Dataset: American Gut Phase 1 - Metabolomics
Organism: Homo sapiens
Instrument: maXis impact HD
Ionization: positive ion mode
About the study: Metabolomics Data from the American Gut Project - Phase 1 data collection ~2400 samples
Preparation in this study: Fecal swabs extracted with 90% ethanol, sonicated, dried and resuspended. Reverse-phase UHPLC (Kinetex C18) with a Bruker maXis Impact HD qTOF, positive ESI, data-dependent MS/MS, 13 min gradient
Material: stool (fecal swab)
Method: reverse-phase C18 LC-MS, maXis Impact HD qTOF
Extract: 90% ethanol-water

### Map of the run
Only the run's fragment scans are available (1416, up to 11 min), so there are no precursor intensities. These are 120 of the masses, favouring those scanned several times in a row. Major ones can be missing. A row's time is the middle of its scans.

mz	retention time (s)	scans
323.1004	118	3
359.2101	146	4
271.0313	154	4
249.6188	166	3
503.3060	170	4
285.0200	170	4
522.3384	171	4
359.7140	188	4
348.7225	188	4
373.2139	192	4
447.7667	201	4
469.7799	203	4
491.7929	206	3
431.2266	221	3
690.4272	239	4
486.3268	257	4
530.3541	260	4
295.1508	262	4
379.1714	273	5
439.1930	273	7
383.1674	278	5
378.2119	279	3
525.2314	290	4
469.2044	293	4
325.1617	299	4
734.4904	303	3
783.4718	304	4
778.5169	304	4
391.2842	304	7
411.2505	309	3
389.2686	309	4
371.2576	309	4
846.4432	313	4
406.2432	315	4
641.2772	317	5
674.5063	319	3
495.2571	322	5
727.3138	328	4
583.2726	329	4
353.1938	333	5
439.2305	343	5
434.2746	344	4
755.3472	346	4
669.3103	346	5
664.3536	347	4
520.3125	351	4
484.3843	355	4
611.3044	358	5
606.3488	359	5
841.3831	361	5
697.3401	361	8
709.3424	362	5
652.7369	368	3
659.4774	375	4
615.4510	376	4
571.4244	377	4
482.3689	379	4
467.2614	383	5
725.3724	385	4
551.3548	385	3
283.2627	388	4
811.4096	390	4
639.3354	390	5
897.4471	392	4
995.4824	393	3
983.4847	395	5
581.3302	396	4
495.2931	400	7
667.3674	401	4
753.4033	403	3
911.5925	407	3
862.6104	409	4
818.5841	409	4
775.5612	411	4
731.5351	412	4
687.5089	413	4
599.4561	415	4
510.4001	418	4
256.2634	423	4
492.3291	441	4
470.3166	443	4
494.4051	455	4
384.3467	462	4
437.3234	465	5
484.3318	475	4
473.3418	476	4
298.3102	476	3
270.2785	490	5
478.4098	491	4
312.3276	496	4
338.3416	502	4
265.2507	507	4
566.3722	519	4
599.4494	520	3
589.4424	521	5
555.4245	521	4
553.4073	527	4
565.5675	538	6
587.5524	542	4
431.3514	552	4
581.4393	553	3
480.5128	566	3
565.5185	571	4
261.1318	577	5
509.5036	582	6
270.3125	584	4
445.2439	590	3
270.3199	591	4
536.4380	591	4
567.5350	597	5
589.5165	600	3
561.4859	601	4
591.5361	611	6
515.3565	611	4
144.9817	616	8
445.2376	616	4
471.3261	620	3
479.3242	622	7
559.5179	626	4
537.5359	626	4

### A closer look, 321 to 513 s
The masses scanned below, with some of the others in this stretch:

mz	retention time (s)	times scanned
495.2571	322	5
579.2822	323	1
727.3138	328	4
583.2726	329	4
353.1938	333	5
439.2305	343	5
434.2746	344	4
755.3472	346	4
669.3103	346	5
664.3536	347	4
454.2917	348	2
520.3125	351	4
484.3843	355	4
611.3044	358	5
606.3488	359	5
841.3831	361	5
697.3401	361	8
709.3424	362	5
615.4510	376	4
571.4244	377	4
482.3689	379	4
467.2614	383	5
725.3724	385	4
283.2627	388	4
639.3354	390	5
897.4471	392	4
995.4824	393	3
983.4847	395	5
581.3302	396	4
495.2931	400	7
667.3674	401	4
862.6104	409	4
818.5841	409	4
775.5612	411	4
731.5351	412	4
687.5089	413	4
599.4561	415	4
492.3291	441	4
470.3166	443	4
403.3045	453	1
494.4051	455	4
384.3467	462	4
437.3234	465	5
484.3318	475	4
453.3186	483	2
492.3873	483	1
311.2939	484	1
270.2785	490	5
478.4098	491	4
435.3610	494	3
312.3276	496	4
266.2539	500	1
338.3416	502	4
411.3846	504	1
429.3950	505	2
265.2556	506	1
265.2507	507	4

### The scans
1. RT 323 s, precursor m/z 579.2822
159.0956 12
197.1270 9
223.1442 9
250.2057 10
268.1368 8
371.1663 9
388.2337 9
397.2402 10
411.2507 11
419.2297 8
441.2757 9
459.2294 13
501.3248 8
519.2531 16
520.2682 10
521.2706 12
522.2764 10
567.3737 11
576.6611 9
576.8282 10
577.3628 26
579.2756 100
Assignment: Best ion formula, uncertain: C30H43O11+. A better scan would help confirm this.

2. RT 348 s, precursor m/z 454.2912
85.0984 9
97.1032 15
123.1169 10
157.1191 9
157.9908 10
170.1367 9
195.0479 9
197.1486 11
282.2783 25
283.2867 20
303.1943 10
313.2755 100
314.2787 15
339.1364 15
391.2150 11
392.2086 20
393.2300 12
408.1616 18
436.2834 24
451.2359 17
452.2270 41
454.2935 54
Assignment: Lipid: LPE 16:0 (C21H44NO7P, [M+H]+).
Peaks: 123.1169 C9H15+; 282.2783 C18H36NO+; 303.1943 C19H27O3+; 436.2834 C21H43NO6P+ loss of H2O; 454.2935 precursor

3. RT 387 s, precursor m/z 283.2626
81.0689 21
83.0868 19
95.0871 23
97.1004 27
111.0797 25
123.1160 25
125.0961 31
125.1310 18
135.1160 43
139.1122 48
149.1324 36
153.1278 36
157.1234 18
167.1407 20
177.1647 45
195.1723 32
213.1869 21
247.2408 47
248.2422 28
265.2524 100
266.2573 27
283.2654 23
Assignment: The ion is C18H35O2+. (p = 1.00).
Peaks: 81.0689 C6H9+; 97.1004 C7H13+; 111.0797 C7H11O+; 123.1160 C9H15+; 125.0961 C8H13O+; 135.1160 C10H15+; 139.1122 C9H15O+; 149.1324 C11H17+; 153.1278 C10H17O+; 247.2408 C18H31+ loss of 2 H2O; 265.2524 C18H33O+ loss of H2O; 283.2654 precursor

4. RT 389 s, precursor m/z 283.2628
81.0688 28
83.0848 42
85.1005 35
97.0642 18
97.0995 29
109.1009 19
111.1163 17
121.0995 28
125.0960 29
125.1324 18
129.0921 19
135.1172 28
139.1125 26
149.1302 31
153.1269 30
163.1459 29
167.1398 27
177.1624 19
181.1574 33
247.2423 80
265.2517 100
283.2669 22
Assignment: The ion is C18H35O2+. (p = 1.00).
Peaks: 81.0688 C6H9+; 83.0848 C6H11+; 85.1005 C6H13+; 97.0642 C6H9O+; 109.1009 C8H13+; 111.1163 C8H15+; 125.0960 C8H13O+; 125.1324 C9H17+; 135.1172 C10H15+; 153.1269 C10H17O+; 181.1574 C12H21O+; 247.2423 C18H31+ loss of 2 H2O; 265.2517 C18H33O+ loss of H2O

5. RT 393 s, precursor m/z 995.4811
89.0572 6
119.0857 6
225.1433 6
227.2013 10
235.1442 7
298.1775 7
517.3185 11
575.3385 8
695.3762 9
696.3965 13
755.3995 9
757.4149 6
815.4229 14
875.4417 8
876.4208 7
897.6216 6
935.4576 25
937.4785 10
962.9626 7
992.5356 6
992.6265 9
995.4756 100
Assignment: The ion is C48H76NaO20+. (p = 0.90).
Peaks: 119.0857 C9H11+; 227.2013 C14H27O2+; 298.1775 C16H26O5+•; 517.3185 C23H49O12+; 695.3762 C38H56NaO10+; 935.4576 C46H72NaO18+ loss of C2H4O2; 995.4756 precursor

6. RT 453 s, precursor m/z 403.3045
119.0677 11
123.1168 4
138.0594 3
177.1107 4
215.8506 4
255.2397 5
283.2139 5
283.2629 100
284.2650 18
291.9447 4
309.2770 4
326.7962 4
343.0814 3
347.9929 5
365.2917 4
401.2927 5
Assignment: The ion is C22H43O6+. (p = 0.94).
Peaks: 123.1168 C9H15+; 283.2629 C18H35O2+
Chance of each structure for C22H42O6 [M+H]+: Span 40, CCCCCCCCCCCCCCCC(=O)OCC(O)C1OCC(O)C1O (0.34); 2-[2-(2-hexadecanoyloxyethoxy)ethoxy]acetic acid, CCCCCCCCCCCCCCCC(=O)OCCOCCOCC(=O)O (0.07); not listed (0.59)

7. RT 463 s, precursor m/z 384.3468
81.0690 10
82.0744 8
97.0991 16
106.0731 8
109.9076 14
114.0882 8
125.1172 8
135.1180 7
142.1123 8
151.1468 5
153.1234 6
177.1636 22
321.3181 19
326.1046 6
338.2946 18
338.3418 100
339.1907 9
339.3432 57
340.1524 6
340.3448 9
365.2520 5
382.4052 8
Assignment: The ion is C23H46NO3+. (p = 0.99).
Peaks: 81.0690 C6H9+; 151.1468 C11H19+; 177.1636 C13H21+; 338.3418 C22H44NO+ loss of CH2O2
Chance of each structure for C23H45NO3 [M+H]+: 2-amino-8-oxotricosanoic acid, CCCCCCCCCCCCCCCC(=O)CCCCCC(N)C(=O)O (0.14); not listed (0.86)

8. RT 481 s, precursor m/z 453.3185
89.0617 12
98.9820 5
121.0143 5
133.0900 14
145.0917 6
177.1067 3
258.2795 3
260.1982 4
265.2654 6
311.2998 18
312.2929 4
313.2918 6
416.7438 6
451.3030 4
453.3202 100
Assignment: Best ion formula, uncertain: C26H45O6+. A better scan would help confirm this.

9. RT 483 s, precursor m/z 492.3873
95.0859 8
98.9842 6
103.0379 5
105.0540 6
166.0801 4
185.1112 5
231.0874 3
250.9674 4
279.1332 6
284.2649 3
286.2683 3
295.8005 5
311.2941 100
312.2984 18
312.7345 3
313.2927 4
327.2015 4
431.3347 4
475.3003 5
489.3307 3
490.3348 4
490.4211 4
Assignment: Best ion formula, uncertain: C26H54NO7+. Another ion of the same compound would help confirm this. (p = 0.68).
Peaks: 95.0859 C7H11+; 103.0379 C4H7O3+; 105.0540 C4H9O3+; 311.2941 C20H39O2+; 431.3347 C24H47O6+ loss of C2H7NO

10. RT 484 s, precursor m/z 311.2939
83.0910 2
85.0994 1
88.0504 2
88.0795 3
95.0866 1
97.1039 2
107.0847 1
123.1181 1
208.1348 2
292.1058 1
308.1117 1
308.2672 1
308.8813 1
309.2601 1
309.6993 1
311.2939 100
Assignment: The ion is C20H39O2+. A better scan would help confirm this.

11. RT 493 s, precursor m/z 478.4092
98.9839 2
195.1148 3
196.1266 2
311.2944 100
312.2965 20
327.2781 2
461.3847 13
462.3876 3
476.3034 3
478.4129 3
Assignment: The ion is C26H56NO6+. Much of the strong signal is not assigned to this ion.

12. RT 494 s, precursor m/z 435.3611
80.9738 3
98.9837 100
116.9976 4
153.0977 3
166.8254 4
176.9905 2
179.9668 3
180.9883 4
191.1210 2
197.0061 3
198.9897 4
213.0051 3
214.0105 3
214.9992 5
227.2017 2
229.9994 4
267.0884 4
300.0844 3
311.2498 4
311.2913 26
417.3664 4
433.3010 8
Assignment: Tentatively Tris(2-ethylhexyl)phosphate, CCCCC(CC)COP(=O)(OCC(CC)CCCC)OCC(CC)CCCC (C24H51O4P, [M+H]+). (p = 0.53). Class: Organic phosphoric acids and derivatives. A better scan would help confirm this.
Peaks: 98.9837 H4O4P+
Chance of each structure for C24H51O4P [M+H]+: Tris(2-ethylhexyl)phosphate, CCCCC(CC)COP(=O)(OCC(CC)CCCC)OCC(CC)CCCC (0.53); trioctyl phosphate, CCCCCCCCOP(=O)(OCCCCCCCC)OCCCCCCCC (0.06); not listed (0.41)

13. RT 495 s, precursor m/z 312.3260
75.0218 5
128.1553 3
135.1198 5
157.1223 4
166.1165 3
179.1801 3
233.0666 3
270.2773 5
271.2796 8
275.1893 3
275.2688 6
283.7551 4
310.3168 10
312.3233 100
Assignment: Best ion formula, uncertain: C20H42NO+. A better scan would help confirm this.

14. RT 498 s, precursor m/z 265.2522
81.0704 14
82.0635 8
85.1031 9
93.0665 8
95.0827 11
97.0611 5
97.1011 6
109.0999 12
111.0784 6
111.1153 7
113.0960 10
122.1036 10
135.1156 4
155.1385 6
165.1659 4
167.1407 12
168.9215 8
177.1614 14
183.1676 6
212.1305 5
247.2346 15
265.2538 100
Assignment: Best ion formula, uncertain: C18H33O+.

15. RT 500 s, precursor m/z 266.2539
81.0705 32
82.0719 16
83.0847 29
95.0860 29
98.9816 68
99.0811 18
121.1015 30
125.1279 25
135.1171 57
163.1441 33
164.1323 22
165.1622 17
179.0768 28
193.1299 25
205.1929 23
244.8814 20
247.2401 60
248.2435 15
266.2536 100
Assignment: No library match. No formula scored well.

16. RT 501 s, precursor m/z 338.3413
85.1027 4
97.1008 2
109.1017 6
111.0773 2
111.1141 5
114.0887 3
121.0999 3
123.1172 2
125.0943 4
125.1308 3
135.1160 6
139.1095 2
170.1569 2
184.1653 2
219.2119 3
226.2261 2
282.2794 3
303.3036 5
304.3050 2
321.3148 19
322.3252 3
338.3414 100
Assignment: Probably FA 22:1 amide, C22H43NO, as [M+H]+. (p = 0.75).
Peaks: 97.1008 C7H13+; 109.1017 C8H13+; 123.1172 C9H15+; 135.1160 C10H15+; 282.2794 C18H36NO+ loss of C4H8; 303.3036 C22H39+ loss of H2O + NH3; 321.3148 C22H41O+ loss of NH3; 338.3414 precursor

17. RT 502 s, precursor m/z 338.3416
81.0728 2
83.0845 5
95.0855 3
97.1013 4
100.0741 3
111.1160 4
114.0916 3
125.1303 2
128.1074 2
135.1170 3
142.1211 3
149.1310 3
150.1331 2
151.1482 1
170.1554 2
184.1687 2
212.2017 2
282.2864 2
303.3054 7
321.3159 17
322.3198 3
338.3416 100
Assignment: Ion C22H44NO+, likely [M+H]+ of C22H43NO; structure open. (p = 0.96).
Peaks: 83.0845 C6H11+; 95.0855 C7H11+; 97.1013 C7H13+; 111.1160 C8H15+; 114.0916 C6H12NO+; 128.1074 C7H14NO+; 135.1170 C10H15+; 151.1482 C11H19+; 184.1687 C11H22NO+; 212.2017 C13H26NO+; 303.3054 C22H39+ loss of H2O + NH3; 321.3159 C22H41O+ loss of NH3; 338.3416 precursor

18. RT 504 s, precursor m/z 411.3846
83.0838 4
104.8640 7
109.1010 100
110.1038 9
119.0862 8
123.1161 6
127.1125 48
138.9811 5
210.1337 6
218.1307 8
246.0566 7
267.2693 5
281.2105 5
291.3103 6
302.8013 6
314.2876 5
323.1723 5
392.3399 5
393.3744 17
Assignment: Ion C26H51O3+, likely [M+H]+ of C26H50O3; structure open. A better scan would help confirm this. (p = 0.77).
Peaks: 109.1010 C8H13+; 119.0862 C9H11+; 123.1161 C9H15+; 267.2693 C18H35O+; 393.3744 C26H49O2+ loss of H2O
Chance of each structure for C26H50O3 [M+H]+: 4-(oxolan-2-yl)butan-2-yl octadecanoate, CCCCCCCCCCCCCCCCCC(=O)OC(C)CCC1CCCO1 (0.14); not listed (0.86)

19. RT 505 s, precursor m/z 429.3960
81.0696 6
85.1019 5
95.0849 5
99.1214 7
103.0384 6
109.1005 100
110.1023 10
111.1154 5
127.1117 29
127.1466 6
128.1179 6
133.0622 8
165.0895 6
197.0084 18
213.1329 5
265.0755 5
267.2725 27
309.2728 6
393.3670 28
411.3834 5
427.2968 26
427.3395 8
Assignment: Best ion formula, uncertain: C26H53O4+. A better scan would help confirm this. (p = 0.90).
Peaks: 81.0696 C6H9+; 85.1019 C6H13+; 95.0849 C7H11+; 103.0384 C4H7O3+; 109.1005 C8H13+; 127.1117 C8H15O+; 411.3834 C26H51O3+ loss of H2O

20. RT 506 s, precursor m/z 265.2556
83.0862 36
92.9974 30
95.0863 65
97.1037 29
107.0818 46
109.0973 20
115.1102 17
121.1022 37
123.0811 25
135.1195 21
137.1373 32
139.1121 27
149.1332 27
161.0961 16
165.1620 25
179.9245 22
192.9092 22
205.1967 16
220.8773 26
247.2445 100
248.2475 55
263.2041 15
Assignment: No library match. No formula scored well. Mass differences fit H2O to 247.2445.

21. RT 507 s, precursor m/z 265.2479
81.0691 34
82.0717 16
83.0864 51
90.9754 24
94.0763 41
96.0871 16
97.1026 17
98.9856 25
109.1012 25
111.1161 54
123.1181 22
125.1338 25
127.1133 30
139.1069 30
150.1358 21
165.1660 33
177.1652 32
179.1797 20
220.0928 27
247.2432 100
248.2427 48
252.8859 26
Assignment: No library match. No formula scored well.

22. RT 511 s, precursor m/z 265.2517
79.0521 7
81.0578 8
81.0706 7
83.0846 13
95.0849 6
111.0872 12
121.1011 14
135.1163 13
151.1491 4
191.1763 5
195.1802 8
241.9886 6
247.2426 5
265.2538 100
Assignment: The ion is C18H33O+. (p = 0.99).
Peaks: 81.0706 C6H9+; 83.0846 C6H11+; 95.0849 C7H11+; 121.1011 C9H13+; 135.1163 C10H15+; 247.2426 C18H31+ loss of H2O; 265.2538 precursor

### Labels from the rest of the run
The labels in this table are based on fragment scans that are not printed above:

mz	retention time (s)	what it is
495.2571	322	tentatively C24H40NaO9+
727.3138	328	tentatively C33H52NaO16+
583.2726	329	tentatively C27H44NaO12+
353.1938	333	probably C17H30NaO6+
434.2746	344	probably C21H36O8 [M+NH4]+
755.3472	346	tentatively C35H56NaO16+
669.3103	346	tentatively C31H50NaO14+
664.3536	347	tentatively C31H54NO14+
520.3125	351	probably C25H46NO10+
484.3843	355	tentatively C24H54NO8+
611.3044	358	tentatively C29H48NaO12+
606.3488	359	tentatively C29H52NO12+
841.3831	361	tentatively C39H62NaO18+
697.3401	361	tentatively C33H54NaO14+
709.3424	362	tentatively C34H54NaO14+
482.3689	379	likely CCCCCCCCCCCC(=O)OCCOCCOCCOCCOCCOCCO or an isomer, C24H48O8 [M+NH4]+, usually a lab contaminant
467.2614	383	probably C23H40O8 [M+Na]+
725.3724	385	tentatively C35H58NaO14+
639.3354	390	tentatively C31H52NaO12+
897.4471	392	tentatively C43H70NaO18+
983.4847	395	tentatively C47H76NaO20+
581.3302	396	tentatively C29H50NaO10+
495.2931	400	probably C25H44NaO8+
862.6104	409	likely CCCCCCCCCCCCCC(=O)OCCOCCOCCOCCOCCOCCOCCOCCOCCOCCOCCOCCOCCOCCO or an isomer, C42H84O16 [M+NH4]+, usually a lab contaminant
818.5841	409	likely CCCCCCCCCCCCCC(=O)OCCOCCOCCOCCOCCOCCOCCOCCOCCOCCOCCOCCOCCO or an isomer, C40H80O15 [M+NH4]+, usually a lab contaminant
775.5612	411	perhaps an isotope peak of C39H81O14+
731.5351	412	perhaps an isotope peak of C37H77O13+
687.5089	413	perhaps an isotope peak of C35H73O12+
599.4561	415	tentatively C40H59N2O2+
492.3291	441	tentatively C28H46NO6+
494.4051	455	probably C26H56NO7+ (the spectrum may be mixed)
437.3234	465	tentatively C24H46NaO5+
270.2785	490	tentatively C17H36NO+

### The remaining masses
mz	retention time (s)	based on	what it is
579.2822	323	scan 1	tentatively C30H43O11+
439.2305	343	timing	probably [M+Na]+ of the molecule that gives 434.2746 (C21H36O8)
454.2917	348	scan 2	LPE 16:0, C21H44NO7P [M+H]+
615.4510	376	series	likely a PEG-type polymer or detergent, one of a series 44.026 Da apart in neutral mass
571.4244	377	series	likely a PEG-type polymer or detergent, one of a series 44.026 Da apart in neutral mass
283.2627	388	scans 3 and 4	C18H35O2+
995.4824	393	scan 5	C48H76NaO20+
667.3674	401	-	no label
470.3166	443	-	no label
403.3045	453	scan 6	C22H43O6+
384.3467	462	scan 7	C23H46NO3+
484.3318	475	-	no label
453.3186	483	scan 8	tentatively C26H45O6+
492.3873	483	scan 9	tentatively C26H54NO7+
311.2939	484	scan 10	probably C20H39O2+
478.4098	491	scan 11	probably C26H56NO6+ (the spectrum may be mixed)
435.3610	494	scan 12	tentatively Tris(2-ethylhexyl)phosphate, C24H51O4P [M+H]+, usually a lab contaminant
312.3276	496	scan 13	tentatively C20H42NO+
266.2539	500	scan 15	no label
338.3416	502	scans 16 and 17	likely FA 22:1 amide, C22H43NO [M+H]+, usually a lab contaminant
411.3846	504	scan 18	probably C26H50O3 [M+H]+
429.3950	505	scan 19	tentatively C26H53O4+
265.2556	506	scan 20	no label
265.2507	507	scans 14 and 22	tentatively C18H33O+

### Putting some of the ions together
- At 344 s, 2 masses probably come from one molecule, C21H36O8: 434.2746 [M+NH4]+ and 439.2305 [M+Na]+.